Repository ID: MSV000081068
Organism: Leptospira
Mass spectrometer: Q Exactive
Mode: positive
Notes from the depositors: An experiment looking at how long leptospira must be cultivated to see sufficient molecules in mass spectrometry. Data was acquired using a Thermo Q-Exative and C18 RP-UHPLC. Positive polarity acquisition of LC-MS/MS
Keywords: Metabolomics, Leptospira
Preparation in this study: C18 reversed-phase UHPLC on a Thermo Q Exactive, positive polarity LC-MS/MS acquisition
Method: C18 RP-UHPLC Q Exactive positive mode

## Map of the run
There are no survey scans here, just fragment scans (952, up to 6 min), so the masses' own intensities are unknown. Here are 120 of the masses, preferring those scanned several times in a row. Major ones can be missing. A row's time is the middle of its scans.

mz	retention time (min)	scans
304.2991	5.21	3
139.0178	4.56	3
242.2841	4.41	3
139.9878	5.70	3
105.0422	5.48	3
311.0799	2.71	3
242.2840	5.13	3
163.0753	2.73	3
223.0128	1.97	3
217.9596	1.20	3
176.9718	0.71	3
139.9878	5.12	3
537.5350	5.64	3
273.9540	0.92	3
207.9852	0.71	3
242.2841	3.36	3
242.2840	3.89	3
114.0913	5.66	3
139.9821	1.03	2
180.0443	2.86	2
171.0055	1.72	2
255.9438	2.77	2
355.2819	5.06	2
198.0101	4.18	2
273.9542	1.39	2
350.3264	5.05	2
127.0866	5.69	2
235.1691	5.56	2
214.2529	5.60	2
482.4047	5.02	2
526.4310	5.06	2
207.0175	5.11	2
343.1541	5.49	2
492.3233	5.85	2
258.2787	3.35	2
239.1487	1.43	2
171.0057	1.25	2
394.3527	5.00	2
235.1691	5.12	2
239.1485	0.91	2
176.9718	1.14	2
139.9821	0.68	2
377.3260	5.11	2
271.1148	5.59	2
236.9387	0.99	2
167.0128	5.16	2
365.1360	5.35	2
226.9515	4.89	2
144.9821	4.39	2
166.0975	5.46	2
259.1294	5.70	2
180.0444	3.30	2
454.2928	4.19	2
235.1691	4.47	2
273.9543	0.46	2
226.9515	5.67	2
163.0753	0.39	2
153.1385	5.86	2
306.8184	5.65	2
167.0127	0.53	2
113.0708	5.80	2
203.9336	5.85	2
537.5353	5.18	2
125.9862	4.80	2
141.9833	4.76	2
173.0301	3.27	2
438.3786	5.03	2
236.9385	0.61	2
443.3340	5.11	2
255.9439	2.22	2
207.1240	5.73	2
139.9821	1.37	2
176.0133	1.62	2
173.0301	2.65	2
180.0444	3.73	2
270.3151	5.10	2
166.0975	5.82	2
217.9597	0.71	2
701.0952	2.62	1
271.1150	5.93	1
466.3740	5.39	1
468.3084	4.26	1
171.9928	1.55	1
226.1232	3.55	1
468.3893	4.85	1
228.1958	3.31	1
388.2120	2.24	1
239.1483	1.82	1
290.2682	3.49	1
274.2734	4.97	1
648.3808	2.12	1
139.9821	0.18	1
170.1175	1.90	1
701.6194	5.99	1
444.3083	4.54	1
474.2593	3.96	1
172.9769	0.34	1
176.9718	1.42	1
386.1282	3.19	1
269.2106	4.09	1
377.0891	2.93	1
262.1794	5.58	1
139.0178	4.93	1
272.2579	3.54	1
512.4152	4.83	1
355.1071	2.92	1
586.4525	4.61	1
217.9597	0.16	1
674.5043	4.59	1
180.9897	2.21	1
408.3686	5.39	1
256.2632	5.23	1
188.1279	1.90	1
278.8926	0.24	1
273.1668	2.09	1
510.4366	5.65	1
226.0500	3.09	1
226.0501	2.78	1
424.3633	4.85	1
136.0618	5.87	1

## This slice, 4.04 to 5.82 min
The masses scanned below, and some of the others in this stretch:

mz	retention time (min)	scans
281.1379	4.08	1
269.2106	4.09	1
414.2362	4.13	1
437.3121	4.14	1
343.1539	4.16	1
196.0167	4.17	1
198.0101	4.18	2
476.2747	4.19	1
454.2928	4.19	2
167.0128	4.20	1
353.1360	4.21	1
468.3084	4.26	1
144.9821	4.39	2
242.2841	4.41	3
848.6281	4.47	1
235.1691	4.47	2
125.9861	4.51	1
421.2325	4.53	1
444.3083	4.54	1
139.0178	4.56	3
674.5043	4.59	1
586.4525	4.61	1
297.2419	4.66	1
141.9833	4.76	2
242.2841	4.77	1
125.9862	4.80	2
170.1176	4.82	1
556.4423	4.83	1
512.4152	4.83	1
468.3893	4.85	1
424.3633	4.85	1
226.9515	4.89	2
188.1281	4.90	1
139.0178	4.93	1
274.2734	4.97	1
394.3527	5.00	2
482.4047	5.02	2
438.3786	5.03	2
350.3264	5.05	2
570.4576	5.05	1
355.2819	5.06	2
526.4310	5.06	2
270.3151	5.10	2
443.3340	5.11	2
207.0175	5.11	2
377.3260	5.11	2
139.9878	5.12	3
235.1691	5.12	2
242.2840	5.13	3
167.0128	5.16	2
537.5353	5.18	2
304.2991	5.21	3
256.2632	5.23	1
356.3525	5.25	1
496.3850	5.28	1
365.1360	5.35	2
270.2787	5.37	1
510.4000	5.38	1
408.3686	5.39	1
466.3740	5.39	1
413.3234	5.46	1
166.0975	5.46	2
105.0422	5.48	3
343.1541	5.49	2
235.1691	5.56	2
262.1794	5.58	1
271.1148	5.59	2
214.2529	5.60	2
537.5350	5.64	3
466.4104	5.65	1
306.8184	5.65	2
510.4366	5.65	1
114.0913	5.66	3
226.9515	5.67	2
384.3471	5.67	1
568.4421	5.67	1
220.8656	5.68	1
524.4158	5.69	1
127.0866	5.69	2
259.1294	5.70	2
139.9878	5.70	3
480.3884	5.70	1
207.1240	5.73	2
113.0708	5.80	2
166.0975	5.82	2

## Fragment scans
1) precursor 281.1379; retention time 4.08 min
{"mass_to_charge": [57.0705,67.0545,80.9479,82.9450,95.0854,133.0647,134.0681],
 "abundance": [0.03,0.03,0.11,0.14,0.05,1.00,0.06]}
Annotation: Ion C15H21O5+, likely [M+H]+ of C15H20O5; structure open.

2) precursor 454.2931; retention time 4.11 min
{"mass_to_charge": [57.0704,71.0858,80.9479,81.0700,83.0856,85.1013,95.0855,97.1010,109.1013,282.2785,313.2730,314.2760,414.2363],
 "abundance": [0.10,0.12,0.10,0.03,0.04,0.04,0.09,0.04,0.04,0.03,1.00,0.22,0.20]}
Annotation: [M+H]+ of LPE 16:0, C21H44NO7P (rule-based lipid annotation). The spectrum gives chain length, not branching or attachment site.

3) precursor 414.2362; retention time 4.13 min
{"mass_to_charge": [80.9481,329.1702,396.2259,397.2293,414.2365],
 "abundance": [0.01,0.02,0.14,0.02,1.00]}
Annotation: Ion C21H33N3NaO4+, likely [M+Na]+ of C21H33N3O4; structure open. Another ion of the same compound would help confirm this.

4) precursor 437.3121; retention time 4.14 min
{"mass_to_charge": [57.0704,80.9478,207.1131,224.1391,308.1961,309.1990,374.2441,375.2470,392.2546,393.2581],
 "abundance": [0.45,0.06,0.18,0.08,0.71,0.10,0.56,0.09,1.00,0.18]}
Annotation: Ion formula probably C23H41N4O4+.

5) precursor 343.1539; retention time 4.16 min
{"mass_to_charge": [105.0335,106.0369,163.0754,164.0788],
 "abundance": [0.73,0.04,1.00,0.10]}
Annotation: [M+H]+ of C20H22O5; probably Di(propylene glycol) dibenzoate, CC(COCC(C)OC(=O)c1ccccc1)OC(=O)c1ccccc1 or a near isomer. Class: Benzene and substituted derivatives.
Structure candidates for C20H22O5 [M+H]+, most likely first:
  48% Di(propylene glycol) dibenzoate, CC(COCC(C)OC(=O)c1ccccc1)OC(=O)c1ccccc1
  11% 2-(2-benzoyloxypropoxy)propyl benzoate, CC(COC(=O)c1ccccc1)OCC(C)OC(=O)c1ccccc1
  10% 3-(3-benzoyloxypropoxy)propyl benzoate, O=C(OCCCOCCCOC(=O)c1ccccc1)c1ccccc1
  9% 2-(1-benzoyloxypropan-2-yloxy)propyl benzoate, CC(COC(=O)c1ccccc1)OC(C)COC(=O)c1ccccc1
  22% something else

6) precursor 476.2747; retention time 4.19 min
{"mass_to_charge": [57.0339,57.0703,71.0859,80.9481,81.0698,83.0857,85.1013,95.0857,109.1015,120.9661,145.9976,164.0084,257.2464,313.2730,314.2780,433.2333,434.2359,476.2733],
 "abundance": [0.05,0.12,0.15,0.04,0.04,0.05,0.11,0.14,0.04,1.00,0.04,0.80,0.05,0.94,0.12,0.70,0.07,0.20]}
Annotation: Appears at about the same time as scan 2, and the two masses fit one molecule, C21H44NO7P, as [M+H]+ there and [M+Na]+ here. That would make the ion C21H44NNaO7P+.

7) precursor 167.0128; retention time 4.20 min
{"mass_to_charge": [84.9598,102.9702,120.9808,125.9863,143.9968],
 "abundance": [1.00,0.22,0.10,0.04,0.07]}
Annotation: Likely inorganic or metal-containing ion.

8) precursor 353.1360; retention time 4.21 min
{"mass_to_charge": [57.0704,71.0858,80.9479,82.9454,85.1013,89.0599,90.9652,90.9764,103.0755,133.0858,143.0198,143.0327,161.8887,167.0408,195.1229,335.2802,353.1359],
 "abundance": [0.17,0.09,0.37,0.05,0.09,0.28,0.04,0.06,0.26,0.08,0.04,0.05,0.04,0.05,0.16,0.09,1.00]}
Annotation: No confident match or formula.

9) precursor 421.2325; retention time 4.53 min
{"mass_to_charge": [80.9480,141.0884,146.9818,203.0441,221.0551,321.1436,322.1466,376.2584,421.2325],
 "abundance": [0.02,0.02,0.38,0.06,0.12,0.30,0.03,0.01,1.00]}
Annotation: Ion C18H39NaO7P+, likely [M+Na]+ of C18H39O7P; structure open. Class: Organic phosphoric acids and derivatives.
Structure candidates for C18H39O7P [M+Na]+, most likely first:
  17% Tri(butoxyethyl)phosphate, CCCCOCCOP(=O)(OCCOCCCC)OCCOCCCC
  83% something else

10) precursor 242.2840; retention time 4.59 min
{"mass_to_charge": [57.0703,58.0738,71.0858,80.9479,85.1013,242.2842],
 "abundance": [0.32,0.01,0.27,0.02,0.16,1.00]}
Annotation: Ion formula C16H36N+; adduct and structure open. Class: Organonitrogen compounds.

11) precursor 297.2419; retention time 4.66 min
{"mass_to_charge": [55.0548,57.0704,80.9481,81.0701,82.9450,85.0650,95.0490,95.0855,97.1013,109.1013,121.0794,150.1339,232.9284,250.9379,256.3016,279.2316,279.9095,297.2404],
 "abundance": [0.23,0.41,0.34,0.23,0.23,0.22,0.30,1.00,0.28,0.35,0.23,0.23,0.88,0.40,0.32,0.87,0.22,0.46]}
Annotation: Ion formula C18H33O3+; adduct and structure open.

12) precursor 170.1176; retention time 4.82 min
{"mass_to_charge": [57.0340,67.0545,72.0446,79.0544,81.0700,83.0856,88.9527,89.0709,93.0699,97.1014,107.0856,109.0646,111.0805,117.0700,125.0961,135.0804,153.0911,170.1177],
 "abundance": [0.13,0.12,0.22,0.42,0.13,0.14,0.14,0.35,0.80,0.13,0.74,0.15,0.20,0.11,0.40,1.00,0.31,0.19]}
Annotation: Ion formula C9H16NO2+; adduct and structure open.

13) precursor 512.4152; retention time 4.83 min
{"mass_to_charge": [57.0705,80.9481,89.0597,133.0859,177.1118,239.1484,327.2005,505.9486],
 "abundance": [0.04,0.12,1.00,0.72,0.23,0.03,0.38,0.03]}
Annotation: Ion C26H58NO8+, likely [M+NH4]+ of C26H54O8; structure open. Class: Organooxygen compounds.

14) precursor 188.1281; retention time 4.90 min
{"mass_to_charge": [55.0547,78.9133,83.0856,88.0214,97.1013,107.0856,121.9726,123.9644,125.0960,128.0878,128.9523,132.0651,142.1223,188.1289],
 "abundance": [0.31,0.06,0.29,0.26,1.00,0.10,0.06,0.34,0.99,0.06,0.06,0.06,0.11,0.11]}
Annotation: Ion formula C9H18NO3+; adduct and structure open.

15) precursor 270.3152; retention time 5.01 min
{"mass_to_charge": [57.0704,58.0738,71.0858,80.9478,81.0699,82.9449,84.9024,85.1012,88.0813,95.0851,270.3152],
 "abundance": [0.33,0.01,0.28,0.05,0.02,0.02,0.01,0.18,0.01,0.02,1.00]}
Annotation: Ion formula C18H40N+; adduct and structure open. Class: Organonitrogen compounds.

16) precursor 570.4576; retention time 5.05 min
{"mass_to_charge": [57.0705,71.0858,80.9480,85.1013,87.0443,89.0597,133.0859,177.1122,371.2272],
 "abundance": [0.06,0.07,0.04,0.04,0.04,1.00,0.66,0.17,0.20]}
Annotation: Ion C29H64NO9+, likely [M+NH4]+ of C29H60O9; structure open. Class: Organooxygen compounds.
Structure candidates for C29H60O9 [M+NH4]+, most likely first:
  26% CCCCCCCCCCCC(C)OCCOCCOCCOCCOCCOCCOCCOCCO
  14% CCCCCCCCCCCCCOCCOCCOCCOCCOCCOCCOCCOCCO
  4% CCCCCCCCCCC(CC)OCCOCCOCCOCCOCCOCCOCCOCCO (in silico)
  3% CCCCCCC(CCCCCC)OCCOCCOCCOCCOCCOCCOCCOCCO (in silico)
  53% something else

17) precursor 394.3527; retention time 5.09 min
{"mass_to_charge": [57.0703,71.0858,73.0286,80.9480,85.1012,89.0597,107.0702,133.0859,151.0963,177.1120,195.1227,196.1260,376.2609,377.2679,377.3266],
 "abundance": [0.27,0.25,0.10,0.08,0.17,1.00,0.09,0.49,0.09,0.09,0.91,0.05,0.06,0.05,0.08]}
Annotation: Ion C21H48NO5+, likely [M+NH4]+ of C21H44O5; structure open. Class: Organooxygen compounds.

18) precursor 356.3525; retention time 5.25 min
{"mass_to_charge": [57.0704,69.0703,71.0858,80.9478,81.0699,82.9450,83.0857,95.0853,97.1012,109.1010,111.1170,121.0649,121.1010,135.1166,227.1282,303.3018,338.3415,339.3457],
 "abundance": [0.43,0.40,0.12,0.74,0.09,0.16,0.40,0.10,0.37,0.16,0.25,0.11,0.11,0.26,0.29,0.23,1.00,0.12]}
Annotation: Ion formula C22H46NO2+; adduct and structure open.

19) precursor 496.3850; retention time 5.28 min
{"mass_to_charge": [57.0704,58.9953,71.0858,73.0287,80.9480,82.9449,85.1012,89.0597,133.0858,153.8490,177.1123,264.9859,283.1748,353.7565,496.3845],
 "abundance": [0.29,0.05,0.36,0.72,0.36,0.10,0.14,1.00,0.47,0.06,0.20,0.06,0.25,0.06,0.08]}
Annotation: Ion C25H54NO8+, likely [M+NH4]+ of C25H50O8; structure open. Class: Carboxylic acids and derivatives.
Structure candidates for C25H50O8 [M+NH4]+, most likely first:
  18% CCCCCCCCCCCCOCCOCCOCCOCCOCCOCCOC=O (in silico)
  82% something else

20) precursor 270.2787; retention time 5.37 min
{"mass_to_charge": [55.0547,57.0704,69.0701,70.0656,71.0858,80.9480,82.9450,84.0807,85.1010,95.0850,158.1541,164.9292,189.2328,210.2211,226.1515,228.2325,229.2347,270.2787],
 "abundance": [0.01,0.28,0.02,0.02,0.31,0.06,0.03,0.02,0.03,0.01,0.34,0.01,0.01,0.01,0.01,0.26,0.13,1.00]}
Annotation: Ion C17H36NO+, likely [M+H]+ of C17H35NO; structure open.

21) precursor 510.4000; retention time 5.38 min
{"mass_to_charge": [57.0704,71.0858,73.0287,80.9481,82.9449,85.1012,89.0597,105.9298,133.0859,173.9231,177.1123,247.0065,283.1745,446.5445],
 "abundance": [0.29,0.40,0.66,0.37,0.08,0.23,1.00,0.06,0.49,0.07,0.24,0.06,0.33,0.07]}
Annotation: Ion C26H56NO8+, likely [M+NH4]+ of C26H52O8; structure open. Class: Carboxylic acids and derivatives.
Structure candidates for C26H52O8 [M+NH4]+, most likely first:
  5% CCCCCCCCCCCCCOCCOCCOCCOCCOCCOCCOC=O (in silico)
  5% CCCCCCCCCCCCCC(=O)OCCOCCOCCOCCOCCOCCO
  90% something else

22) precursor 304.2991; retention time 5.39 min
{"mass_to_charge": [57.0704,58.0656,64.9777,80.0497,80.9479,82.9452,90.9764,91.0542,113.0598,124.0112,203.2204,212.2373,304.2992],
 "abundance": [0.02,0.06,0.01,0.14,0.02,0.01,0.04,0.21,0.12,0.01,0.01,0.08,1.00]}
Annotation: [M]+ of C21H38N: Benzododecinium, CCCCCCCCCCCC[N+](C)(C)Cc1ccccc1, or an isomer much like it. Class: Benzene and substituted derivatives.

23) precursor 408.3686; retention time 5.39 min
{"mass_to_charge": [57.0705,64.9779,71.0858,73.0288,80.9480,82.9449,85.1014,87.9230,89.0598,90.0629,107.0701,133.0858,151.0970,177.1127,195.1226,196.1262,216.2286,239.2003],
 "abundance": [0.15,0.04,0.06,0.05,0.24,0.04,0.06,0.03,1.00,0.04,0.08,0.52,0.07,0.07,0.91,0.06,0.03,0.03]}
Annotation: Tentatively 2-[2-[2-(2-tetradecoxyethoxy)ethoxy]ethoxy]ethanol, CCCCCCCCCCCCCCOCCOCCOCCOCCO or a related isomer (C22H46O5, [M+NH4]+). Class: Organooxygen compounds.

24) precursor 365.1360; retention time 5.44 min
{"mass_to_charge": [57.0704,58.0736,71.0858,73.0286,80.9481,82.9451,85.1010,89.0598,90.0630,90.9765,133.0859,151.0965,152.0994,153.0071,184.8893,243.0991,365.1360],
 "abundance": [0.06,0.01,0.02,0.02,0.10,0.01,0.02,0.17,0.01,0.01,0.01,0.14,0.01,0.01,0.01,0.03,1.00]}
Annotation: Tentatively Di(propylene glycol) dibenzoate, CC(COCC(C)OC(=O)c1ccccc1)OC(=O)c1ccccc1 (C20H22O5, [M+Na]+). Class: Benzene and substituted derivatives. Another ion of the same compound would help confirm this.

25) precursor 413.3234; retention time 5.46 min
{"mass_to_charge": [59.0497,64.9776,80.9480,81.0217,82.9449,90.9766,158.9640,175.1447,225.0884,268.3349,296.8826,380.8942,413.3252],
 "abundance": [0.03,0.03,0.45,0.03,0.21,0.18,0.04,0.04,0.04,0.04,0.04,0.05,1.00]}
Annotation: Elutes with scan 23, and together they fit one molecule, C22H46O5, as [M+NH4]+ there and [M+Na]+ here. That would make the ion C22H46NaO5+.

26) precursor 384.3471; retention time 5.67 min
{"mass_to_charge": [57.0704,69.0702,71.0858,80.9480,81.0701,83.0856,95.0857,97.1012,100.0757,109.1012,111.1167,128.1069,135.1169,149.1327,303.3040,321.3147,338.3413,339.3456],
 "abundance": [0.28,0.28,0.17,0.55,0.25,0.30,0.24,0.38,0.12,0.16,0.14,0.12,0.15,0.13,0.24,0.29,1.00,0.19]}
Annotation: Ion C23H46NO3+, likely [M+H]+ of C23H45NO3; structure open.

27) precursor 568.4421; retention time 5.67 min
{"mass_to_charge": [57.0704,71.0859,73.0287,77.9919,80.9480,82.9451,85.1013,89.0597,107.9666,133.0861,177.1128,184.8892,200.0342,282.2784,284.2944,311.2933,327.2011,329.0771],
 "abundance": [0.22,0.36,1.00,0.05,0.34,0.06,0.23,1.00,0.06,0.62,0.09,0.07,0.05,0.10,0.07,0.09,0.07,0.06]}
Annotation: Ion C29H62NO9+, likely [M+NH4]+ of C29H58O9; structure open. Class: Carboxylic acids and derivatives.

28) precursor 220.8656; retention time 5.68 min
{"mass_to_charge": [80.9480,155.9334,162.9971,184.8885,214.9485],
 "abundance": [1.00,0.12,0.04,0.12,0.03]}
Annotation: Likely inorganic or metal-containing ion.

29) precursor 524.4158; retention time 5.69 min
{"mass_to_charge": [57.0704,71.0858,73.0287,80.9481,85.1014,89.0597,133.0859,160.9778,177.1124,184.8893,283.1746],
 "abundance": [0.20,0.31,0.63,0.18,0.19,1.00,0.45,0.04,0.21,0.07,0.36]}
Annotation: Ion C27H58NO8+, likely [M+NH4]+ of C27H54O8; structure open. Class: Carboxylic acids and derivatives.
Structure candidates for C27H54O8 [M+NH4]+, most likely first:
  14% CCCCCCCCCCCCCCOCCOCCOCCOCCOCCOCCOC=O (in silico)
  86% something else

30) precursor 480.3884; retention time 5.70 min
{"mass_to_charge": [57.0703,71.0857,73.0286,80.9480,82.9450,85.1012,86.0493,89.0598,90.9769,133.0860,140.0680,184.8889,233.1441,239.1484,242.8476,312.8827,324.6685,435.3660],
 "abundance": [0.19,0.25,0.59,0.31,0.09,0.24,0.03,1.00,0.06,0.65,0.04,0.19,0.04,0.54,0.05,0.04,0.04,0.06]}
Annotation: Ion C25H54NO7+, likely [M+NH4]+ of C25H50O7; structure open. Class: Carboxylic acids and derivatives.
Structure candidates for C25H50O7 [M+NH4]+, most likely first:
  11% CCCCCCCCCCCCCCOCCOCCOCCOCCOCCOC=O (in silico)
  5% CCCCCCCCCCCCCOCCOCCOCCOCCOCCOC(C)=O
  84% something else

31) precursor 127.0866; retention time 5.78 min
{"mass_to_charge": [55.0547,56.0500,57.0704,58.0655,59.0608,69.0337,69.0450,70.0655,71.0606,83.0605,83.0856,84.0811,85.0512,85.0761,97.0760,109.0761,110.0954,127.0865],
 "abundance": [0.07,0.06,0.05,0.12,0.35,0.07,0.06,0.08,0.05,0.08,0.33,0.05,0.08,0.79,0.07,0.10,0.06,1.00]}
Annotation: Ion formula C6H11N2O+; adduct and structure open.

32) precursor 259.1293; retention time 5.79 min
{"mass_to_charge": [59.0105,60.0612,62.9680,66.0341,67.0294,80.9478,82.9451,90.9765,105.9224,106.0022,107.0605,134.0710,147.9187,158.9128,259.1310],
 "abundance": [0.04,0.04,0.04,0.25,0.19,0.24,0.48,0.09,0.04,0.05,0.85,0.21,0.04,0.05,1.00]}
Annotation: Ion formula probably C12H15N6O+. A better scan would help confirm this.

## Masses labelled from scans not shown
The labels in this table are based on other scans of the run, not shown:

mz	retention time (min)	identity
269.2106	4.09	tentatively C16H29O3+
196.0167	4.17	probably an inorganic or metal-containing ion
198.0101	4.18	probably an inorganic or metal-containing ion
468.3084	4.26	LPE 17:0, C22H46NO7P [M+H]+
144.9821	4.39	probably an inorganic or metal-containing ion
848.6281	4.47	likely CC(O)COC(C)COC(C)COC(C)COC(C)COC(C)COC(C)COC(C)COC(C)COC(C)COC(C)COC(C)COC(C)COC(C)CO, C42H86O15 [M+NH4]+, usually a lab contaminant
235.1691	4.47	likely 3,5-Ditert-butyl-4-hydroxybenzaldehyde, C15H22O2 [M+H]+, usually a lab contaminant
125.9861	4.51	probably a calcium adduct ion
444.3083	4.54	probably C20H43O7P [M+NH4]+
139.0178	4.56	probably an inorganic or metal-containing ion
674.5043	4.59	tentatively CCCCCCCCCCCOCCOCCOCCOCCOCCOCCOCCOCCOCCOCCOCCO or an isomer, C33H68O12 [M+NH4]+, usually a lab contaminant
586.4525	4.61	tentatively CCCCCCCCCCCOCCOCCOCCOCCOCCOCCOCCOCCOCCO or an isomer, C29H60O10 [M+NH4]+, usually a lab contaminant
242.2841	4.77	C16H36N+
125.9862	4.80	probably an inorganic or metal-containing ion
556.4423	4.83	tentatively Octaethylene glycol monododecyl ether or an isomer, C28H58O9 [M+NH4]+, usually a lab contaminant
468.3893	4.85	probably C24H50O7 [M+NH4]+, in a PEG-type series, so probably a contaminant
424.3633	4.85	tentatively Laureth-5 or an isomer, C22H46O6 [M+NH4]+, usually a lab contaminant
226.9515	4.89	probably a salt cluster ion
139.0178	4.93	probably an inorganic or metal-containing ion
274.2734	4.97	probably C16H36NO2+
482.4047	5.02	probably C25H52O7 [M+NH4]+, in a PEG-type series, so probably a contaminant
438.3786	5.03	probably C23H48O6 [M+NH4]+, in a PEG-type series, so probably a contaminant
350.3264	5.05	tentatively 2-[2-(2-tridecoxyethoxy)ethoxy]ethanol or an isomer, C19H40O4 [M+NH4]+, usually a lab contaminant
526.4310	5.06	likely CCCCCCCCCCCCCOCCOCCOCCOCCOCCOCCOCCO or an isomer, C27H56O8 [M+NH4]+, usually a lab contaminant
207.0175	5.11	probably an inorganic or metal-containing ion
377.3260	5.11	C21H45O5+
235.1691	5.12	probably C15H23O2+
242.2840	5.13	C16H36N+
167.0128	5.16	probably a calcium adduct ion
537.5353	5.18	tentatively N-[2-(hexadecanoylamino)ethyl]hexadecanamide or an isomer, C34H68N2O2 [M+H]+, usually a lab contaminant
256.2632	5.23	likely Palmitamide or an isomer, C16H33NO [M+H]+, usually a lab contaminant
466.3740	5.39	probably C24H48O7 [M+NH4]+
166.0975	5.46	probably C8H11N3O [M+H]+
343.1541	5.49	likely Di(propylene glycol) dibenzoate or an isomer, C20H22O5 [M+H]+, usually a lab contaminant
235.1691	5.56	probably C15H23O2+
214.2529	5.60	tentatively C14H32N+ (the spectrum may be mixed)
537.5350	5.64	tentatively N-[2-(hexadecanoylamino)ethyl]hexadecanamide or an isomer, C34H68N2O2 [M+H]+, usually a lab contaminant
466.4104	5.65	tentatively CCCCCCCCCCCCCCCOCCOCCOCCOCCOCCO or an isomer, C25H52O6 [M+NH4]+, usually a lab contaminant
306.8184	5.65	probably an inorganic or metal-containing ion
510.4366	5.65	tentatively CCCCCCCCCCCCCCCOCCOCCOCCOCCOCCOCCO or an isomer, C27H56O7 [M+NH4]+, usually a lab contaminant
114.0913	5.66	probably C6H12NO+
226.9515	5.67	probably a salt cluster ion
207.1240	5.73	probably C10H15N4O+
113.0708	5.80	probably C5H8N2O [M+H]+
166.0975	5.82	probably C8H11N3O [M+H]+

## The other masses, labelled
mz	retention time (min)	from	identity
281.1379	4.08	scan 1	probably C15H20O5 [M+H]+
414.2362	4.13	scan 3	probably C21H33N3O4 [M+Na]+
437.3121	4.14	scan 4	tentatively C23H41N4O4+
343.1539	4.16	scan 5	likely Di(propylene glycol) dibenzoate or an isomer, C20H22O5 [M+H]+, usually a lab contaminant
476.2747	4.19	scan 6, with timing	probably [M+Na]+ of the molecule that gives 454.2928 (LPE 16:0)
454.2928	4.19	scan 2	LPE 16:0, C21H44NO7P [M+H]+
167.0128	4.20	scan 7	probably an inorganic or metal-containing ion
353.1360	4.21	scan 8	unknown
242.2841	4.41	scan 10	C16H36N+
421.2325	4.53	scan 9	probably C18H39O7P [M+Na]+
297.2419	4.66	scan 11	C18H33O3+
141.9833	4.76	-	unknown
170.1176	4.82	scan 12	C9H16NO2+
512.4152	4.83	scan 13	probably C26H54O8 [M+NH4]+, in a PEG-type series, so probably a contaminant
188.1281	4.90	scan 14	C9H18NO3+
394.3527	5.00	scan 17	probably C21H44O5 [M+NH4]+, in a PEG-type series, so probably a contaminant
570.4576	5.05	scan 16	probably C29H60O9 [M+NH4]+, in a PEG-type series, so probably a contaminant
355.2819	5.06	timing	probably [M+Na]+ of the molecule that gives 350.3264 (tentatively 2-[2-(2-tridecoxyethoxy)ethoxy]ethanol or an isomer), usually a lab contaminant
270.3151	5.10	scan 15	C18H40N+
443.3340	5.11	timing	probably [M+Na]+ of the molecule that gives 438.3786 (C23H48O6), in a PEG-type series, so probably a contaminant
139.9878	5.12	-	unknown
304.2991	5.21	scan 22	Benzododecinium or an isomer, C21H38N [M]+, usually a lab contaminant
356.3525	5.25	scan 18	C22H46NO2+
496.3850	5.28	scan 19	probably C25H50O8 [M+NH4]+
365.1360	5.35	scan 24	tentatively Di(propylene glycol) dibenzoate, C20H22O5 [M+Na]+, usually a lab contaminant
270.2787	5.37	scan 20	probably C17H35NO [M+H]+
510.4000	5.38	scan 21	probably C26H52O8 [M+NH4]+
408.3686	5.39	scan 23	tentatively 2-[2-[2-(2-tetradecoxyethoxy)ethoxy]ethoxy]ethanol or an isomer, C22H46O5 [M+NH4]+, usually a lab contaminant
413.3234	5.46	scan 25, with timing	probably [M+Na]+ of the molecule that gives 408.3686 (C22H46O5), usually a lab contaminant
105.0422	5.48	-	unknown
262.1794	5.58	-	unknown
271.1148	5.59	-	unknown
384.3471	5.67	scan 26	probably C23H45NO3 [M+H]+
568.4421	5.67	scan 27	probably C29H58O9 [M+NH4]+
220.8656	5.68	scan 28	probably an inorganic or metal-containing ion
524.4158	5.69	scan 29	probably C27H54O8 [M+NH4]+
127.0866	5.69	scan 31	C6H11N2O+
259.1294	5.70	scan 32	tentatively C12H15N6O+
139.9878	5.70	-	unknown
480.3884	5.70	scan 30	probably C25H50O7 [M+NH4]+

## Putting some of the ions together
- At 4.19 min, 2 masses probably come from one molecule, LPE 16:0 (C21H44NO7P): 454.2928 [M+H]+ and 476.2747 [M+Na]+.
- At 5.03 min, 2 masses probably come from one molecule, C23H48O6, in a PEG-type series, so probably a contaminant: 438.3786 [M+NH4]+ and 443.3340 [M+Na]+.
- At 5.05 min, 2 masses probably come from one molecule, tentatively 2-[2-(2-tridecoxyethoxy)ethoxy]ethanol or an isomer (C19H40O4), usually a lab contaminant: 350.3264 [M+NH4]+ and 355.2819 [M+Na]+.
- At 5.39 min, 2 masses probably come from one molecule, tentatively 2-[2-[2-(2-tetradecoxyethoxy)ethoxy]ethoxy]ethanol or an isomer (C22H46O5), usually a lab contaminant: 408.3686 [M+NH4]+ and 413.3234 [M+Na]+.